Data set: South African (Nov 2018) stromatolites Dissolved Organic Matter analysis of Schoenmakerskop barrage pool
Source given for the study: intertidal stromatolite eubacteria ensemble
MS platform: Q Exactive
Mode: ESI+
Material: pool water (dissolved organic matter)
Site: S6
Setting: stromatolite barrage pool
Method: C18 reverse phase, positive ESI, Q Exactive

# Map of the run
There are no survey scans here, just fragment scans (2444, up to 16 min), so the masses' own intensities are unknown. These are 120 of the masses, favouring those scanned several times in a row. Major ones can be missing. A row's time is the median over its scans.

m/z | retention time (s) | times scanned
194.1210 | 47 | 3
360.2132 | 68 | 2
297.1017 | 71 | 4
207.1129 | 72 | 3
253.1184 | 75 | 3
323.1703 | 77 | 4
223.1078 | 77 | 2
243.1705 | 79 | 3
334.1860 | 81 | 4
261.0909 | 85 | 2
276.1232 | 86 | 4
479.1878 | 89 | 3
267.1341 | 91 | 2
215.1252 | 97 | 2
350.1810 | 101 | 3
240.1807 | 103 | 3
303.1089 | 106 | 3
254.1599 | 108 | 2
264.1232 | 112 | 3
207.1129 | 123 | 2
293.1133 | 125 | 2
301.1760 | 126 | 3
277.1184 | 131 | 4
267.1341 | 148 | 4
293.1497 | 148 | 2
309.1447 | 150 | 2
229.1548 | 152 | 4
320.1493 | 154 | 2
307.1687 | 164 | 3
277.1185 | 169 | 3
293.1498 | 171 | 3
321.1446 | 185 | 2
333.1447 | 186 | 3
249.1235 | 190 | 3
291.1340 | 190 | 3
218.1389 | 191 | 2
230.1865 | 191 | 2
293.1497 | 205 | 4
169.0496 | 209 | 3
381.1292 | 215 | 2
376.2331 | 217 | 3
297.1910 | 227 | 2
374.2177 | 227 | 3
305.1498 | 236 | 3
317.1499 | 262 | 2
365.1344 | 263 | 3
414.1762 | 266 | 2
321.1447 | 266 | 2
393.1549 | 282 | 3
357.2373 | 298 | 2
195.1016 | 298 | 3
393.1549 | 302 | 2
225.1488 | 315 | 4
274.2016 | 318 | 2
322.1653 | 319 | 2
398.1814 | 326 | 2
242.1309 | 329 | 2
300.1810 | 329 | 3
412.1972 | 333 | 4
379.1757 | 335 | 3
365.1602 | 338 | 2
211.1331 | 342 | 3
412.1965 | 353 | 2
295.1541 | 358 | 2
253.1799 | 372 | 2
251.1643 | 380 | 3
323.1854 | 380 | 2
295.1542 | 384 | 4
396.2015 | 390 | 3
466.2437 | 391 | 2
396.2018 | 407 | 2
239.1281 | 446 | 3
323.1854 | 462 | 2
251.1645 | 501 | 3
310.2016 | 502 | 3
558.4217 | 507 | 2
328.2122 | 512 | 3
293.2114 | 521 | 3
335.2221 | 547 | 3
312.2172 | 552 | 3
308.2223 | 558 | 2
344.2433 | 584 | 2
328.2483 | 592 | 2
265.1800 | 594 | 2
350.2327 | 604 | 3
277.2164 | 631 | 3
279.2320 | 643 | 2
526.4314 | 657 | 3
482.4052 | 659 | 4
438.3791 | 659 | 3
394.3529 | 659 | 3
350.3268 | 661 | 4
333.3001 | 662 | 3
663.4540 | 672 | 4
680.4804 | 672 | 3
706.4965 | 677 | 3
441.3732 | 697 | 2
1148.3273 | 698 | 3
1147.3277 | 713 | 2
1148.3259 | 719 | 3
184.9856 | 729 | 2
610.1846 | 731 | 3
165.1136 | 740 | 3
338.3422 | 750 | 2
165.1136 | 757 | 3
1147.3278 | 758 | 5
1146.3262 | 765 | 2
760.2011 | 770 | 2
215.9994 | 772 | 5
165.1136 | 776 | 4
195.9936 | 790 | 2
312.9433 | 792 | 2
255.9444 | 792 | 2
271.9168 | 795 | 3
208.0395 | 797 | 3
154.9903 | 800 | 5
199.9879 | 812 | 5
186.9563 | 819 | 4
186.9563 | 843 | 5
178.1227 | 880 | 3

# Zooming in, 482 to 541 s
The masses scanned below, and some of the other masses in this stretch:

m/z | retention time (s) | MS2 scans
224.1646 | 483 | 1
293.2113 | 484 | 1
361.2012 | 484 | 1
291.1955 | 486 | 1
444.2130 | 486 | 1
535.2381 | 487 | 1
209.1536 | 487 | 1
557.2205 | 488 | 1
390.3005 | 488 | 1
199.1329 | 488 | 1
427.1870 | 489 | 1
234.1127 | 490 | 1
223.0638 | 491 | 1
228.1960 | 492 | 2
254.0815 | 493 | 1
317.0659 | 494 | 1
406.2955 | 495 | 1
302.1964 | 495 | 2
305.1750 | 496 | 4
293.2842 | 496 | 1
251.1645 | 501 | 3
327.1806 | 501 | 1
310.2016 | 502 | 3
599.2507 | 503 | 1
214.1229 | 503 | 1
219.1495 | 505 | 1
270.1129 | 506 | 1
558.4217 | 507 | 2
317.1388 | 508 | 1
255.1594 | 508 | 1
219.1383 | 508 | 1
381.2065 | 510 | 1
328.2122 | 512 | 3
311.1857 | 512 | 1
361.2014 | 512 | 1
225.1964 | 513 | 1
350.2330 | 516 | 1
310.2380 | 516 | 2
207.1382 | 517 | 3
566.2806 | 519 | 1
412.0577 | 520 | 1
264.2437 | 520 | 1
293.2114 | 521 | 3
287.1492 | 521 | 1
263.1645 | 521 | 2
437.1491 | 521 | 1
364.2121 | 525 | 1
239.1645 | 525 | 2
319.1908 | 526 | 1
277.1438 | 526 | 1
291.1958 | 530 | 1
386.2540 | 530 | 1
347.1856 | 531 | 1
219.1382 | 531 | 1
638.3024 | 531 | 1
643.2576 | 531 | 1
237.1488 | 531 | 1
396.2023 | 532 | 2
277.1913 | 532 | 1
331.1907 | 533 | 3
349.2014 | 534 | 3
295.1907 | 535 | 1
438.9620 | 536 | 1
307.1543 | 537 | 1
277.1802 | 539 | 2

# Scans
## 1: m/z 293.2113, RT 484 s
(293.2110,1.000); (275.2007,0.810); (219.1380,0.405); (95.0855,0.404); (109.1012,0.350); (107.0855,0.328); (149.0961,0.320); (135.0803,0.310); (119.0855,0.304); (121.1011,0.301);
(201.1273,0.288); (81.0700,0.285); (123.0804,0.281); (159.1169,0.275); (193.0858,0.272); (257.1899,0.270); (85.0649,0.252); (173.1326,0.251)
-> Level 3: related to the [M+H-H2O]+ ion of 7-methylidene-10-oxo-4-propan-2-ylundec-5-enoic acid, C=C(C=CC(CCC(=O)O)C(C)C)CCC(C)=O, with +C3H6O (+58.0419 Da). Ion formula C18H29O3+. The link is tentative.
Fragment ions:
  81.0700: C6H9+
  85.0649: C5H9O+
  95.0855: C7H11+ (C11H18O3 lost)
  107.0855: C8H11+ (C10H18O3 lost)
  109.1012: C8H13+ (C10H16O3 lost)
  119.0855: C9H11+ (C9H18O3 lost)
  149.0961: C10H13O+ (C8H16O2 lost)
  159.1169: C12H15+ (C6H14O3 lost)
  173.1326: C13H17+ (C5H12O3 lost)
  219.1380: C14H19O2+ (C4H10O lost)
  257.1899: C18H25O+ (2 H2O lost)
  275.2007: C18H27O2+ (H2O lost)
  293.2110: precursor

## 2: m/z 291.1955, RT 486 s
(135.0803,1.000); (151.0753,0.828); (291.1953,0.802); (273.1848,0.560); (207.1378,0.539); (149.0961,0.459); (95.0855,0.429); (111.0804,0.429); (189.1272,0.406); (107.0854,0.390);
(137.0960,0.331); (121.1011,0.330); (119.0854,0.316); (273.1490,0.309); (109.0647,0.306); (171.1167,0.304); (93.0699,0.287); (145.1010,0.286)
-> Composition C18H27O3+; not identified further. (p = 0.99).
Fragment ions:
  93.0699: C7H9+ (C11H18O3 lost)
  95.0855: C7H11+ (C11H16O3 lost)
  107.0854: C8H11+ (C10H16O3 lost)
  109.0647: C7H9O+ (C11H18O2 lost)
  111.0804: C7H11O+ (C11H16O2 lost)
  119.0854: C9H11+ (C9H16O3 lost)
  137.0960: C9H13O+ (C9H14O2 lost)
  145.1010: C11H13+ (C7H14O3 lost)
  149.0961: C10H13O+ (C8H14O2 lost)
  151.0753: C9H11O2+ (C9H16O lost)
  171.1167: C13H15+ (C5H12O3 lost)
  189.1272: C13H17O+ (C5H10O2 lost)
  207.1378: C13H19O2+ (C5H8O lost)
  273.1848: C18H25O2+ (H2O lost)
  291.1953: precursor

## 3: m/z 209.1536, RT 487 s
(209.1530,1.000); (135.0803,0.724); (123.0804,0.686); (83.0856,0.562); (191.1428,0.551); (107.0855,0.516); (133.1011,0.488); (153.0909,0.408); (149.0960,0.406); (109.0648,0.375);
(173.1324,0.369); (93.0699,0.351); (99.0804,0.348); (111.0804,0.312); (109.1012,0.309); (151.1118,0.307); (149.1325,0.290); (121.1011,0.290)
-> Composition C13H21O2+; not identified further. (p = 1.00).
Fragment ions:
  83.0856: C6H11+ (C7H10O2 lost)
  93.0699: C7H9+ (C6H12O2 lost)
  99.0804: C6H11O+ (C7H10O lost)
  107.0855: C8H11+ (C5H10O2 lost)
  109.0648: C7H9O+ (C6H12O lost)
  109.1012: C8H13+ (C5H8O2 lost)
  111.0804: C7H11O+ (C6H10O lost)
  149.0960: C10H13O+ (C3H8O lost)
  149.1325: C11H17+ (C2H4O2 lost)
  151.1118: C10H15O+ (C3H6O lost)
  153.0909: C9H13O2+ (C4H8 lost)
  173.1324: C13H17+ (2 H2O lost)
  191.1428: C13H19O+ (H2O lost)
  209.1530: precursor

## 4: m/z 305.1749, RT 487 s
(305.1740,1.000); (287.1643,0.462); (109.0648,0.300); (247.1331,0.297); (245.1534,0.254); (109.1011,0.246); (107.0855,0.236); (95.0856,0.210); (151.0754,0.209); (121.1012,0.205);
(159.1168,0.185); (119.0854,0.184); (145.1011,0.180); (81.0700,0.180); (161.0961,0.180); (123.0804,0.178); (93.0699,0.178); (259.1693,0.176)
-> Composition C18H25O4+; not identified further. (p = 1.00).
Fragment ions:
  81.0700: C6H9+
  93.0699: C7H9+
  95.0856: C7H11+
  107.0855: C8H11+ (C10H14O4 lost)
  109.0648: C7H9O+ (C11H16O3 lost)
  109.1011: C8H13+ (C10H12O4 lost)
  119.0854: C9H11+ (C9H14O4 lost)
  145.1011: C11H13+ (C7H12O4 lost)
  151.0754: C9H11O2+ (C9H14O2 lost)
  159.1168: C12H15+ (C6H10O4 lost)
  161.0961: C11H13O+ (C7H12O3 lost)
  245.1534: C16H21O2+ (C2H4O2 lost)
  247.1331: C15H19O3+ (C3H6O lost)
  259.1693: C17H23O2+ (CH2O2 lost)
  287.1643: C18H23O3+ (H2O lost)
  305.1740: precursor

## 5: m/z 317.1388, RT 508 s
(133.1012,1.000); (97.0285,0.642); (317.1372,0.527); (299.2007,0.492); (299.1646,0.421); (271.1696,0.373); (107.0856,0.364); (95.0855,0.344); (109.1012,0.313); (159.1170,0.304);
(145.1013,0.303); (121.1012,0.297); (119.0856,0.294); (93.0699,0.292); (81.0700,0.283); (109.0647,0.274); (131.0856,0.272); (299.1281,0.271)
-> Ion C18H21O5+, likely [M+H]+ of C18H20O5; structure open. (p = 0.86).
Structure candidates for C18H20O5 [M+H]+, most likely first:
  Sorgolactone, CC1=CC(OC=C2C(=O)OC3C4=C(CCCC4C)CC23)OC1=O, p=24%
  CC1=CC=CC(C)(C)C1C=CC(=O)OCc1cc(=O)c(O)co1, p=11%
  other, p=65%
Fragment ions:
  81.0700: C6H9+
  93.0699: C7H9+
  95.0855: C7H11+
  97.0285: C5H5O2+
  107.0856: C8H11+
  109.0647: C7H9O+
  109.1012: C8H13+
  119.0856: C9H11+ (C9H10O5 lost)
  131.0856: C10H11+ (C8H10O5 lost)
  145.1013: C11H13+ (C7H8O5 lost)
  159.1170: C12H15+ (C6H6O5 lost)
  299.1281: C18H19O4+ (H2O lost)
  317.1372: precursor

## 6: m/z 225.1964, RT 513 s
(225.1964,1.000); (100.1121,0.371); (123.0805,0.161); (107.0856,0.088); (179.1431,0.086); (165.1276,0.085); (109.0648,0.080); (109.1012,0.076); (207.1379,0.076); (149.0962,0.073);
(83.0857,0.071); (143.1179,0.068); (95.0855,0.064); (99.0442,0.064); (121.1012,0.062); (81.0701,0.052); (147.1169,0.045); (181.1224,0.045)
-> Ion C13H25N2O+, likely [M+H]+ of C13H24N2O; structure open. (p = 0.86).
Structure candidates for C13H24N2O [M+H]+, most likely first:
  Dicyclohexylurea, O=C(NC1CCCCC1)NC1CCCCC1, p=17%
  other, p=83%
Fragment ions:
  81.0701: C6H9+ (C7H16N2O lost)
  83.0857: C6H11+ (C7H14N2O lost)
  95.0855: C7H11+ (C6H14N2O lost)
  100.1121: C6H14N+ (C7H11NO lost)
  107.0856: C8H11+ (C5H14N2O lost)
  109.0648: C7H9O+ (C6H16N2 lost)
  109.1012: C8H13+ (C5H12N2O lost)
  143.1179: C7H15N2O+ (C6H10 lost)
  147.1169: C11H15+
  165.1276: C11H17O+ (C2H8N2 lost)
  179.1431: C12H19O+ (CH6N2 lost)
  225.1964: precursor

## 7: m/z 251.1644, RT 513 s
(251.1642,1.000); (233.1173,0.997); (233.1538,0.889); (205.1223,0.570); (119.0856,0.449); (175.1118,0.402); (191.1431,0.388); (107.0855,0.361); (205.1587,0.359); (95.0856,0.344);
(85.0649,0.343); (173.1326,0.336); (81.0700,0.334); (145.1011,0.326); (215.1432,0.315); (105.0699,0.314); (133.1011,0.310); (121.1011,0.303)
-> Ion C15H23O3+, likely [M+H]+ of C15H22O3; structure open. (p = 0.92).
Fragment ions:
  81.0700: C6H9+ (C9H14O3 lost)
  85.0649: C5H9O+ (C10H14O2 lost)
  95.0856: C7H11+ (C8H12O3 lost)
  105.0699: C8H9+ (C7H14O3 lost)
  107.0855: C8H11+ (C7H12O3 lost)
  119.0856: C9H11+ (C6H12O3 lost)
  145.1011: C11H13+ (C4H10O3 lost)
  173.1326: C13H17+ (C2H6O3 lost)
  175.1118: C12H15O+ (C3H8O2 lost)
  191.1431: C13H19O+ (C2H4O2 lost)
  205.1223: C13H17O2+ (C2H6O lost)
  205.1587: C14H21O+ (CH2O2 lost)
  215.1432: C15H19O+ (2 H2O lost)
  233.1538: C15H21O2+ (H2O lost)
  251.1642: precursor

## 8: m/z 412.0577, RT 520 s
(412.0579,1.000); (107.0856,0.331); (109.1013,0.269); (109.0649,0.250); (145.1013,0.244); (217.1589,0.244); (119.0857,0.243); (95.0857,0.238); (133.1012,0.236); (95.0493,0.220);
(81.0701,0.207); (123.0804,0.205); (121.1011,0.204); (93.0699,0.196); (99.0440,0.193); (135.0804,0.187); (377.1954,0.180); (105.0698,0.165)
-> Tentatively Carboxylic acid celecoxib, NS(=O)(=O)c1ccc(-n2nc(C(F)(F)F)cc2-c2ccc(C(=O)O)cc2)cc1 or a related isomer (C17H12F3N3O4S, [M+H]+). This scan alone may not settle the call. (p = 0.51).
Structure candidates for C17H12F3N3O4S [M+H]+, most likely first:
  Carboxylic acid celecoxib, NS(=O)(=O)c1ccc(-n2nc(C(F)(F)F)cc2-c2ccc(C(=O)O)cc2)cc1, p=34%
  other, p=66%
Fragment ions:
  81.0701: C6H9+
  93.0699: C7H9+
  95.0493: C6H7O+
  95.0857: C7H11+
  99.0440: C5H7O2+
  105.0698: C8H9+
  107.0856: C8H11+
  145.1013: C11H13+
  412.0579: precursor

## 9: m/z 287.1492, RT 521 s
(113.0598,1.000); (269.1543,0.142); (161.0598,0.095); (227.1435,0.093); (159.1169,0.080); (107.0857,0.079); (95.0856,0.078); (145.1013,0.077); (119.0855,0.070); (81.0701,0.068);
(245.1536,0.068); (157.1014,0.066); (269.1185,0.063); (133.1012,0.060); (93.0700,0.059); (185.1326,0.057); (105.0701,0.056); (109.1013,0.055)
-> Ion C14H23O6+, likely [M+H]+ of C14H22O6; structure open. (p = 0.75).
Structure candidates for C14H22O6 [M+H]+, most likely first:
  C=C(C)C(=O)OCCOCCOCCOC(=O)C(=C)C, p=27%
  other, p=73%
Fragment ions:
  81.0701: C6H9+
  93.0700: C7H9+ (C7H14O6 lost)
  95.0856: C7H11+ (C7H12O6 lost)
  105.0701: C8H9+ (C6H14O6 lost)
  107.0857: C8H11+ (C6H12O6 lost)
  109.1013: C8H13+ (C6H10O6 lost)
  113.0598: C6H9O2+ (C8H14O4 lost)
  119.0855: C9H11+ (C5H12O6 lost)
  145.1013: C11H13+
  157.1014: C12H13+
  159.1169: C12H15+

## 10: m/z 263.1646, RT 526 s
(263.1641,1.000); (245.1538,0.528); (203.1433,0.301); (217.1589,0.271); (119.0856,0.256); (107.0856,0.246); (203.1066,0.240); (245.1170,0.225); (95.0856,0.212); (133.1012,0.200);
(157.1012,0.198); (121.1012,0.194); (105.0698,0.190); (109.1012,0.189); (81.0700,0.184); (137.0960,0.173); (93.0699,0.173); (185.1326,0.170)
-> Composition C16H23O3+; not identified further. (p = 1.00).
Fragment ions:
  81.0700: C6H9+ (C10H14O3 lost)
  93.0699: C7H9+ (C9H14O3 lost)
  95.0856: C7H11+ (C9H12O3 lost)
  105.0698: C8H9+ (C8H14O3 lost)
  107.0856: C8H11+ (C8H12O3 lost)
  109.1012: C8H13+ (C8H10O3 lost)
  119.0856: C9H11+ (C7H12O3 lost)
  137.0960: C9H13O+ (C7H10O2 lost)
  157.1012: C12H13+ (C4H10O3 lost)
  185.1326: C14H17+ (C2H6O3 lost)
  203.1066: C13H15O2+ (C3H8O lost)
  203.1433: C14H19O+ (C2H4O2 lost)
  217.1589: C15H21O+ (CH2O2 lost)
  245.1538: C16H21O2+ (H2O lost)
  263.1641: precursor

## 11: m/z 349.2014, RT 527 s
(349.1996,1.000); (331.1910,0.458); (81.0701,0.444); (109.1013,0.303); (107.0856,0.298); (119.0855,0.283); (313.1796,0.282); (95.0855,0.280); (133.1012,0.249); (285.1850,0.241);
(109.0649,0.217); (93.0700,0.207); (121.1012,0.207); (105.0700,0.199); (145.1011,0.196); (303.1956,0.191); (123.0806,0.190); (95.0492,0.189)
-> Ion C20H29O5+, likely [M+H]+ of C20H28O5; structure open. (p = 0.78).
Fragment ions:
  81.0701: C6H9+
  93.0700: C7H9+
  95.0492: C6H7O+
  95.0855: C7H11+
  105.0700: C8H9+
  107.0856: C8H11+
  109.0649: C7H9O+
  109.1013: C8H13+
  119.0855: C9H11+
  145.1011: C11H13+
  285.1850: C19H25O2+ (CH2O2 + H2O lost)
  303.1956: C19H27O3+ (CH2O2 lost)
  313.1796: C20H25O3+ (2 H2O lost)
  331.1910: C20H27O4+ (H2O lost)
  349.1996: precursor

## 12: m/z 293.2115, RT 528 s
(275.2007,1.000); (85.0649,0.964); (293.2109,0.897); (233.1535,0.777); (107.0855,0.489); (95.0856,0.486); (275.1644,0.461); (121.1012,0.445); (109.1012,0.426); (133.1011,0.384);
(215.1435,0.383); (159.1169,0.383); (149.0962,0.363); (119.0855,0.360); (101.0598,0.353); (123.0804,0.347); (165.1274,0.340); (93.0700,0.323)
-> Composition C18H29O3+; not identified further. (p = 1.00).
Fragment ions:
  85.0649: C5H9O+
  93.0700: C7H9+
  95.0856: C7H11+ (C11H18O3 lost)
  101.0598: C5H9O2+ (C13H20O lost)
  107.0855: C8H11+ (C10H18O3 lost)
  109.1012: C8H13+ (C10H16O3 lost)
  119.0855: C9H11+ (C9H18O3 lost)
  149.0962: C10H13O+ (C8H16O2 lost)
  159.1169: C12H15+ (C6H14O3 lost)
  165.1274: C11H17O+ (C7H12O2 lost)
  215.1435: C15H19O+
  233.1535: C15H21O2+ (C3H8O lost)
  275.2007: C18H27O2+ (H2O lost)
  293.2109: precursor

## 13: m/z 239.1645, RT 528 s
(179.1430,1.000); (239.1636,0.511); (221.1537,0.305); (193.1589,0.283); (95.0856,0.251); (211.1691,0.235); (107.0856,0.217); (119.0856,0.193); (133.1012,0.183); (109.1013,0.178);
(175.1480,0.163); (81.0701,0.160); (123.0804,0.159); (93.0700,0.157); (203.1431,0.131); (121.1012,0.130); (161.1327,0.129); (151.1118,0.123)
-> Composition C14H23O3+; not identified further. (p = 1.00).
Fragment ions:
  81.0701: C6H9+ (C8H14O3 lost)
  93.0700: C7H9+ (C7H14O3 lost)
  95.0856: C7H11+ (C7H12O3 lost)
  107.0856: C8H11+ (C6H12O3 lost)
  109.1013: C8H13+ (C6H10O3 lost)
  119.0856: C9H11+ (C5H12O3 lost)
  151.1118: C10H15O+ (C4H8O2 lost)
  161.1327: C12H17+ (C2H6O3 lost)
  175.1480: C13H19+ (CH2O2 + H2O lost)
  179.1430: C12H19O+ (C2H4O2 lost)
  193.1589: C13H21O+ (CH2O2 lost)
  203.1431: C14H19O+ (2 H2O lost)
  211.1691: C13H23O2+ (CO lost)
  221.1537: C14H21O2+ (H2O lost)
  239.1636: precursor

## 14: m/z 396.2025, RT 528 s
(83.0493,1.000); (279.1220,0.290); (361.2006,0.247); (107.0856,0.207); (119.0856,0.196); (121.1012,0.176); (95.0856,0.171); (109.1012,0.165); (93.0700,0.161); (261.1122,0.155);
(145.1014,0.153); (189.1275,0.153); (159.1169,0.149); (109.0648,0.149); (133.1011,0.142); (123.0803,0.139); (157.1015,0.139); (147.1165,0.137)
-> Ion C20H30NO7+, likely [M+NH4]+ of C20H26O7; structure open. (p = 0.97).
Fragment ions:
  83.0493: C5H7O+
  93.0700: C7H9+
  95.0856: C7H11+
  107.0856: C8H11+
  109.0648: C7H9O+
  109.1012: C8H13+
  119.0856: C9H11+
  145.1014: C11H13+
  147.1165: C11H15+
  157.1015: C12H13+
  159.1169: C12H15+
  189.1275: C13H17O+
  261.1122: C15H17O4+ (C5H13NO3 lost)
  279.1220: C15H19O5+ (C5H11NO2 lost)

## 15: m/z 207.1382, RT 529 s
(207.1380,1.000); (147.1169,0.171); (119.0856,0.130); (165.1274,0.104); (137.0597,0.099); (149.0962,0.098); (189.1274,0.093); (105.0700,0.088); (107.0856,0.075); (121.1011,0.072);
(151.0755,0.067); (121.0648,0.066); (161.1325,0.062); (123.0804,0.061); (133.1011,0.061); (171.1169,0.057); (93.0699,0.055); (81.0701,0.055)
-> Composition C13H19O2+; not identified further. (p = 1.00).
Fragment ions:
  81.0701: C6H9+ (C7H10O2 lost)
  93.0699: C7H9+ (C6H10O2 lost)
  105.0700: C8H9+ (C5H10O2 lost)
  107.0856: C8H11+ (C5H8O2 lost)
  119.0856: C9H11+ (C4H8O2 lost)
  121.0648: C8H9O+ (C5H10O lost)
  137.0597: C8H9O2+ (C5H10 lost)
  147.1169: C11H15+ (C2H4O2 lost)
  149.0962: C10H13O+ (C3H6O lost)
  151.0755: C9H11O2+ (C4H8 lost)
  161.1325: C12H17+ (CH2O2 lost)
  165.1274: C11H17O+ (C2H2O lost)
  171.1169: C13H15+ (2 H2O lost)
  189.1274: C13H17O+ (H2O lost)
  207.1380: precursor

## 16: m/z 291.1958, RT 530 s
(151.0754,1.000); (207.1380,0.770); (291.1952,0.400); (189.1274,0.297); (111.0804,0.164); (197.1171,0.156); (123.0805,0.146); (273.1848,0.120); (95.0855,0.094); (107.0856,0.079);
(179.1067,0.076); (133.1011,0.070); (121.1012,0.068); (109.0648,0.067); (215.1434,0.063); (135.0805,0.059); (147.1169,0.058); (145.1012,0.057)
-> Composition C18H27O3+; not identified further. (p = 0.99).
Fragment ions:
  95.0855: C7H11+ (C11H16O3 lost)
  107.0856: C8H11+ (C10H16O3 lost)
  109.0648: C7H9O+ (C11H18O2 lost)
  111.0804: C7H11O+ (C11H16O2 lost)
  145.1012: C11H13+ (C7H14O3 lost)
  147.1169: C11H15+ (C7H12O3 lost)
  151.0754: C9H11O2+ (C9H16O lost)
  179.1067: C11H15O2+ (C7H12O lost)
  189.1274: C13H17O+ (C5H10O2 lost)
  197.1171: C11H17O3+ (C7H10 lost)
  207.1380: C13H19O2+ (C5H8O lost)
  215.1434: C15H19O+ (C3H8O2 lost)
  273.1848: C18H25O2+ (H2O lost)
  291.1952: precursor

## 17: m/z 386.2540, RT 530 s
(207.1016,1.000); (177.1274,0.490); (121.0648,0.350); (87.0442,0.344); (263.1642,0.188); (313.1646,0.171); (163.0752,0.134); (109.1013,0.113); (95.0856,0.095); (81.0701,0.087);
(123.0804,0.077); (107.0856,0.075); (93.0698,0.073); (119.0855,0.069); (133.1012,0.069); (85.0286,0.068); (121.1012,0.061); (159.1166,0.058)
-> [M+NH4]+ of C20H32O6; best candidate, uncertain: Cc1cc(CCC(=O)OCCOCCOCCO)cc(C(C)(C)C)c1O. (p = 0.55). Likely class: Benzene and substituted derivatives.
Structure candidates for C20H32O6 [M+NH4]+, most likely first:
  Cc1cc(CCC(=O)OCCOCCOCCO)cc(C(C)(C)C)c1O, p=55%
  other, p=45%
Fragment ions:
  81.0701: C6H9+
  85.0286: C4H5O2+
  87.0442: C4H7O2+
  93.0698: C7H9+
  95.0856: C7H11+
  107.0856: C8H11+
  109.1013: C8H13+
  119.0855: C9H11+
  121.0648: C8H9O+
  159.1166: C12H15+
  163.0752: C10H11O2+
  177.1274: C12H17O+
  207.1016: C12H15O3+
  313.1646: C16H25O6+ (C4H11N lost)

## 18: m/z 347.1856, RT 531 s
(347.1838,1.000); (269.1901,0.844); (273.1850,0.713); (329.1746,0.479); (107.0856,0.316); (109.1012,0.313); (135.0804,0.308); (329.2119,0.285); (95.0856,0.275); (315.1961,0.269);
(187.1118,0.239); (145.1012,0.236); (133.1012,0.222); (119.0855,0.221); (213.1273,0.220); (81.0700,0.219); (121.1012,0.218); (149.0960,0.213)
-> Composition C20H27O5+; not identified further. (p = 1.00).
Fragment ions:
  81.0700: C6H9+
  95.0856: C7H11+
  107.0856: C8H11+
  109.1012: C8H13+
  119.0855: C9H11+
  145.1012: C11H13+
  149.0960: C10H13O+ (C10H14O4 lost)
  187.1118: C13H15O+ (C7H12O4 lost)
  213.1273: C15H17O+ (C5H10O4 lost)
  269.1901: C19H25O+ (CH2O4 lost)
  273.1850: C18H25O2+ (C2H2O3 lost)
  329.1746: C20H25O4+ (H2O lost)
  347.1838: precursor

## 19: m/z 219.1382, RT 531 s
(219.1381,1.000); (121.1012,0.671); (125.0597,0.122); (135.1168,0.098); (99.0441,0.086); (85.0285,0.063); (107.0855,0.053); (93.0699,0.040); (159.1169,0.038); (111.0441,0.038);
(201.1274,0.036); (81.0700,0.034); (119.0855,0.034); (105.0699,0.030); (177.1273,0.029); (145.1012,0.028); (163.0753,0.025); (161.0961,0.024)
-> Composition C14H19O2+; not identified further. (p = 1.00).
Fragment ions:
  81.0700: C6H9+ (C8H10O2 lost)
  85.0285: C4H5O2+ (C10H14 lost)
  93.0699: C7H9+ (C7H10O2 lost)
  99.0441: C5H7O2+ (C9H12 lost)
  105.0699: C8H9+ (C6H10O2 lost)
  107.0855: C8H11+ (C6H8O2 lost)
  111.0441: C6H7O2+ (C8H12 lost)
  119.0855: C9H11+ (C5H8O2 lost)
  125.0597: C7H9O2+ (C7H10 lost)
  135.1168: C10H15+ (C4H4O2 lost)
  145.1012: C11H13+ (C3H6O2 lost)
  159.1169: C12H15+ (C2H4O2 lost)
  177.1273: C12H17O+ (C2H2O lost)
  201.1274: C14H17O+ (H2O lost)
  219.1381: precursor

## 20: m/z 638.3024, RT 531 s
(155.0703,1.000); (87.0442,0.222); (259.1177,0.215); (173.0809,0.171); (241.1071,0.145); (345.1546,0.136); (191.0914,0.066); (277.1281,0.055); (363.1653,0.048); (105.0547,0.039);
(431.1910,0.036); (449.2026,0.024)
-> Likely CC(O)CC(=O)OC(C)CC(=O)OC(C)CC(=O)OC(C)CC(=O)OC(C)CC(=O)OC(C)CC(=O)OC(C)CC(=O)O (C28H44O15, [M+NH4]+). (p = 0.75). Likely class: Carboxylic acids and derivatives.
Structure candidates for C28H44O15 [M+NH4]+, most likely first:
  CC(O)CC(=O)OC(C)CC(=O)OC(C)CC(=O)OC(C)CC(=O)OC(C)CC(=O)OC(C)CC(=O)OC(C)CC(=O)O, p=75%
  other, p=25%
Fragment ions:
  87.0442: C4H7O2+
  155.0703: C8H11O3+
  173.0809: C8H13O4+
  191.0914: C8H15O5+
  241.1071: C12H17O5+
  259.1177: C12H19O6+
  277.1281: C12H21O7+
  345.1546: C16H25O8+
  363.1653: C16H27O9+

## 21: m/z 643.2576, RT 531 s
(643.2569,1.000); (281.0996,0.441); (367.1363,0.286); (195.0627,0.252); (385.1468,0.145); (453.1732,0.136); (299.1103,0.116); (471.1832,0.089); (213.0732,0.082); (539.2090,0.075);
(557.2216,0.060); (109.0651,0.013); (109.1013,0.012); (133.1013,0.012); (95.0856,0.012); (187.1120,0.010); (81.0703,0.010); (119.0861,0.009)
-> Appears at about the same time as scan 20, and together they fit one molecule, C28H44O15, as [M+NH4]+ there and [M+Na]+ here. Likely CC(O)CC(=O)OC(C)CC(=O)OC(C)CC(=O)OC(C)CC(=O)OC(C)CC(=O)OC(C)CC(=O)OC(C)CC(=O)O (C28H44O15, [M+Na]+). (p = 0.79). Likely class: Carboxylic acids and derivatives.
Structure candidates for C28H44O15 [M+Na]+, most likely first:
  CC(O)CC(=O)OC(C)CC(=O)OC(C)CC(=O)OC(C)CC(=O)OC(C)CC(=O)OC(C)CC(=O)OC(C)CC(=O)O, p=79%
  other, p=21%
Fragment ions:
  195.0627: C8H12NaO4+
  213.0732: C8H14NaO5+
  281.0996: C12H18NaO6+
  299.1103: C12H20NaO7+
  367.1363: C16H24NaO8+
  385.1468: C16H26NaO9+
  453.1732: C20H30NaO10+ (C8H14O5 lost)
  471.1832: C20H32NaO11+ (C8H12O4 lost)
  539.2090: C24H36NaO12+ (C4H8O3 lost)
  643.2569: precursor

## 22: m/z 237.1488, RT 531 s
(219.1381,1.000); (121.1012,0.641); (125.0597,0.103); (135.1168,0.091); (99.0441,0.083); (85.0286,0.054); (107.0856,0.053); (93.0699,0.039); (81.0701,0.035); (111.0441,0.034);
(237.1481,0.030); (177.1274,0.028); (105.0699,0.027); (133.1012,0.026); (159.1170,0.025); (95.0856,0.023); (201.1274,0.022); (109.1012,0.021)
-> Ion C14H21O3+, likely [M+H]+ of C14H20O3; structure open. (p = 0.94).
Fragment ions:
  85.0286: C4H5O2+ (C10H16O lost)
  99.0441: C5H7O2+ (C9H14O lost)
  107.0856: C8H11+ (C6H10O3 lost)
  125.0597: C7H9O2+ (C7H12O lost)
  135.1168: C10H15+ (C4H6O3 lost)
  219.1381: C14H19O2+ (H2O lost)
  237.1481: precursor

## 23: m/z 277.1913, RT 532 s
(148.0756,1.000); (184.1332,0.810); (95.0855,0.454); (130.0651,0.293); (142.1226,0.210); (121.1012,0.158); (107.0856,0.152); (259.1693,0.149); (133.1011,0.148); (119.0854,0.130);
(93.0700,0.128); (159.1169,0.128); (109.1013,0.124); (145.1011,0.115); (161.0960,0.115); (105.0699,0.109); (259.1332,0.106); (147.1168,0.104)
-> Ion C16H25N2O2+, likely [M+H]+ of C16H24N2O2; structure open. (p = 0.81).
Fragment ions:
  93.0700: C7H9+ (C9H16N2O2 lost)
  95.0855: C7H11+ (C9H14N2O2 lost)
  105.0699: C8H9+ (C8H16N2O2 lost)
  107.0856: C8H11+ (C8H14N2O2 lost)
  109.1013: C8H13+ (C8H12N2O2 lost)
  119.0854: C9H11+ (C7H14N2O2 lost)
  130.0651: C9H8N+ (C7H17NO2 lost)
  142.1226: C8H16NO+ (C8H9NO lost)
  145.1011: C11H13+ (C5H12N2O2 lost)
  147.1168: C11H15+ (C5H10N2O2 lost)
  148.0756: C9H10NO+ (C7H15NO lost)
  159.1169: C12H15+ (C4H10N2O2 lost)
  161.0960: C11H13O+ (C5H12N2O lost)
  184.1332: C10H18NO2+ (C6H7N lost)

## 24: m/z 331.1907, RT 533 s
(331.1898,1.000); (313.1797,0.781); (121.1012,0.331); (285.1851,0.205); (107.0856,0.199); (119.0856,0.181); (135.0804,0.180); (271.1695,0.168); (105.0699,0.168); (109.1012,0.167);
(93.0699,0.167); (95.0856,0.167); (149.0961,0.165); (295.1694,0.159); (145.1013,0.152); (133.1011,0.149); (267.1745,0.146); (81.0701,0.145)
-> Composition C20H27O4+; not identified further. (p = 1.00).
Fragment ions:
  81.0701: C6H9+
  93.0699: C7H9+
  95.0856: C7H11+
  105.0699: C8H9+
  107.0856: C8H11+
  109.1012: C8H13+
  119.0856: C9H11+
  145.1013: C11H13+ (C9H14O4 lost)
  149.0961: C10H13O+ (C10H14O3 lost)
  267.1745: C19H23O+ (CH2O2 + H2O lost)
  271.1695: C18H23O2+ (C2H4O2 lost)
  285.1851: C19H25O2+ (CH2O2 lost)
  295.1694: C20H23O2+ (2 H2O lost)
  313.1797: C20H25O3+ (H2O lost)
  331.1898: precursor

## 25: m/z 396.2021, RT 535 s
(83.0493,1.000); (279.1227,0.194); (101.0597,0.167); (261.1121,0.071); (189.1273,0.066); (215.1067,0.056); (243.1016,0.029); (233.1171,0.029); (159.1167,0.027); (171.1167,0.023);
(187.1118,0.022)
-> Composition C20H30NO7+; not identified further. (p = 1.00).
Fragment ions:
  83.0493: C5H7O+
  101.0597: C5H9O2+
  189.1273: C13H17O+
  215.1067: C14H15O2+ (C6H15NO5 lost)
  261.1121: C15H17O4+ (C5H13NO3 lost)
  279.1227: C15H19O5+ (C5H11NO2 lost)

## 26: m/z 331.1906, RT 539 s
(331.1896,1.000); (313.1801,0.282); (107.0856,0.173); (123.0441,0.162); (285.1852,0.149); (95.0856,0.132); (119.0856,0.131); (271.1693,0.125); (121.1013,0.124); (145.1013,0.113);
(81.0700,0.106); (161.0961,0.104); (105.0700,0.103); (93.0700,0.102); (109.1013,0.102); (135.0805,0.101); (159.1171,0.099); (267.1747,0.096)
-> Composition C20H27O4+; not identified further. (p = 0.99).
Fragment ions:
  81.0700: C6H9+
  93.0700: C7H9+
  95.0856: C7H11+
  105.0700: C8H9+
  107.0856: C8H11+
  109.1013: C8H13+
  119.0856: C9H11+
  123.0441: C7H7O2+
  145.1013: C11H13+ (C9H14O4 lost)
  159.1171: C12H15+ (C8H12O4 lost)
  161.0961: C11H13O+ (C9H14O3 lost)
  267.1747: C19H23O+ (CH2O2 + H2O lost)
  271.1693: C18H23O2+ (C2H4O2 lost)
  285.1852: C19H25O2+ (CH2O2 lost)
  313.1801: C20H25O3+ (H2O lost)
  331.1896: precursor

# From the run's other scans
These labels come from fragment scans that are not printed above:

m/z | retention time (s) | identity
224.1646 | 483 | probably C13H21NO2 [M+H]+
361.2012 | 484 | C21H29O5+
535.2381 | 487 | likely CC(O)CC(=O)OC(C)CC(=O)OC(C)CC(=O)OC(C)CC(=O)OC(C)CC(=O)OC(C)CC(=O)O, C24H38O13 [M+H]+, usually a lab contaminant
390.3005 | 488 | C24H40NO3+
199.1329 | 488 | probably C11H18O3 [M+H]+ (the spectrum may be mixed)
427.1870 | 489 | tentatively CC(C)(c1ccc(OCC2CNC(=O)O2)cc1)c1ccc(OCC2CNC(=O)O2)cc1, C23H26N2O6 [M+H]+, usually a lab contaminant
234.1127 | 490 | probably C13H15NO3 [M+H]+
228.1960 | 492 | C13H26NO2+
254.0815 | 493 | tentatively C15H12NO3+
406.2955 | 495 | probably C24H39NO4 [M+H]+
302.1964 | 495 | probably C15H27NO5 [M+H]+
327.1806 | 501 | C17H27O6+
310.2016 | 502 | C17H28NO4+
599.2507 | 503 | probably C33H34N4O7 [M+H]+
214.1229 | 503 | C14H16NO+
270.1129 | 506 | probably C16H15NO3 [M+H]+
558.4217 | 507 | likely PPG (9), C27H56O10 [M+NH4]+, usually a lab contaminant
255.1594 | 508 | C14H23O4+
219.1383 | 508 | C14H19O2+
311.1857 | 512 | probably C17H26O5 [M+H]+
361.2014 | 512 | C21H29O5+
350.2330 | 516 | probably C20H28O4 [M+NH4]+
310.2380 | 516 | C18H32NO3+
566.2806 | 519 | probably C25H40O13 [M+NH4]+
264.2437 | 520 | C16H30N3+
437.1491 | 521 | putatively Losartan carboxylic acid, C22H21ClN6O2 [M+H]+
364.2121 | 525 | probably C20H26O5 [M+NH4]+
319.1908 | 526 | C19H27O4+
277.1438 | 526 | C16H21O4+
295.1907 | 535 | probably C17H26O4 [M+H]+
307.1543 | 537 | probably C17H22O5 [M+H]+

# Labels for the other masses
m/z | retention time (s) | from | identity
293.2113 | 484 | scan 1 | C18H29O3+
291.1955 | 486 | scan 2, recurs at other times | C18H27O3+ (perhaps background, or a peak's tail)
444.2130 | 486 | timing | probably [M+NH4]+ of the molecule that gives 427.1870 (C23H26N2O6), usually a lab contaminant
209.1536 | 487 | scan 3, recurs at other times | C13H21O2+ (perhaps background, or a peak's tail)
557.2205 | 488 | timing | probably [M+Na]+ of the molecule that gives 535.2381 (C24H38O13), usually a lab contaminant
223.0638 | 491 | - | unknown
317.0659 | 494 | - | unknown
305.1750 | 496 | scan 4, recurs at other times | C18H25O4+ (perhaps background, or a peak's tail)
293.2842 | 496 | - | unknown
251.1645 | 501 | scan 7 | probably C15H22O3 [M+H]+
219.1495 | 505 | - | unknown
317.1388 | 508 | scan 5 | probably C18H20O5 [M+H]+
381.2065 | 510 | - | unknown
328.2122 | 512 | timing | probably [M+NH4]+ of the molecule that gives 311.1857 (C17H26O5)
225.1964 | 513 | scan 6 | probably C13H24N2O [M+H]+
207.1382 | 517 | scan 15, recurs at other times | C13H19O2+ (perhaps background, or a peak's tail)
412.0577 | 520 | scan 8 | tentatively Carboxylic acid celecoxib or an isomer, C17H12F3N3O4S [M+H]+
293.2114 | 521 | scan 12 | C18H29O3+
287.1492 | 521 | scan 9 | probably C14H22O6 [M+H]+
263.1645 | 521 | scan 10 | C16H23O3+
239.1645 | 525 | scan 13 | C14H23O3+
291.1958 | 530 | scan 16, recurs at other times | C18H27O3+ (perhaps background, or a peak's tail)
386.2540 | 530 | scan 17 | tentatively Cc1cc(CCC(=O)OCCOCCOCCO)cc(C(C)(C)C)c1O, C20H32O6 [M+NH4]+, usually a lab contaminant
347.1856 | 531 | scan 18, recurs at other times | C20H27O5+ (perhaps background, or a peak's tail)
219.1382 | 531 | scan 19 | C14H19O2+
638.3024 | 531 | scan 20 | likely CC(O)CC(=O)OC(C)CC(=O)OC(C)CC(=O)OC(C)CC(=O)OC(C)CC(=O)OC(C)CC(=O)OC(C)CC(=O)O, C28H44O15 [M+NH4]+, usually a lab contaminant
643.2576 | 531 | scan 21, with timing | probably [M+Na]+ of the molecule that gives 638.3024 (C28H44O15), usually a lab contaminant
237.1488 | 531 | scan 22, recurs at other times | probably C14H20O3 [M+H]+ (perhaps background, or a peak's tail)
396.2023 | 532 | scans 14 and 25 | probably C20H26O7 [M+NH4]+
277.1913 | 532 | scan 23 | probably C16H24N2O2 [M+H]+
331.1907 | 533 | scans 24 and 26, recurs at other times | C20H27O4+ (perhaps background, or a peak's tail)
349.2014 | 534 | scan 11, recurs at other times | probably C20H28O5 [M+H]+ (perhaps background, or a peak's tail)
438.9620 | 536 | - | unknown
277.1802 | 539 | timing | probably [M+H-H2O]+ of the molecule that gives 295.1907 (C17H26O4)

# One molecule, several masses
- At 487 s, 2 masses probably come from one molecule, likely CC(O)CC(=O)OC(C)CC(=O)OC(C)CC(=O)OC(C)CC(=O)OC(C)CC(=O)OC(C)CC(=O)O (C24H38O13), usually a lab contaminant: 535.2381 [M+H]+ and 557.2205 [M+Na]+.
- At 489 s, 2 masses probably come from one molecule, tentatively CC(C)(c1ccc(OCC2CNC(=O)O2)cc1)c1ccc(OCC2CNC(=O)O2)cc1 (C23H26N2O6), usually a lab contaminant: 427.1870 [M+H]+ and 444.2130 [M+NH4]+.
- At 512 s, 2 masses probably come from one molecule, C17H26O5: 311.1857 [M+H]+ and 328.2122 [M+NH4]+.
- At 531 s, 2 masses probably come from one molecule, likely CC(O)CC(=O)OC(C)CC(=O)OC(C)CC(=O)OC(C)CC(=O)OC(C)CC(=O)OC(C)CC(=O)OC(C)CC(=O)O (C28H44O15), usually a lab contaminant: 638.3024 [M+NH4]+ and 643.2576 [M+Na]+.
- At 535 s, 2 masses probably come from one molecule, C17H26O4: 295.1907 [M+H]+ and 277.1802 [M+H-H2O]+.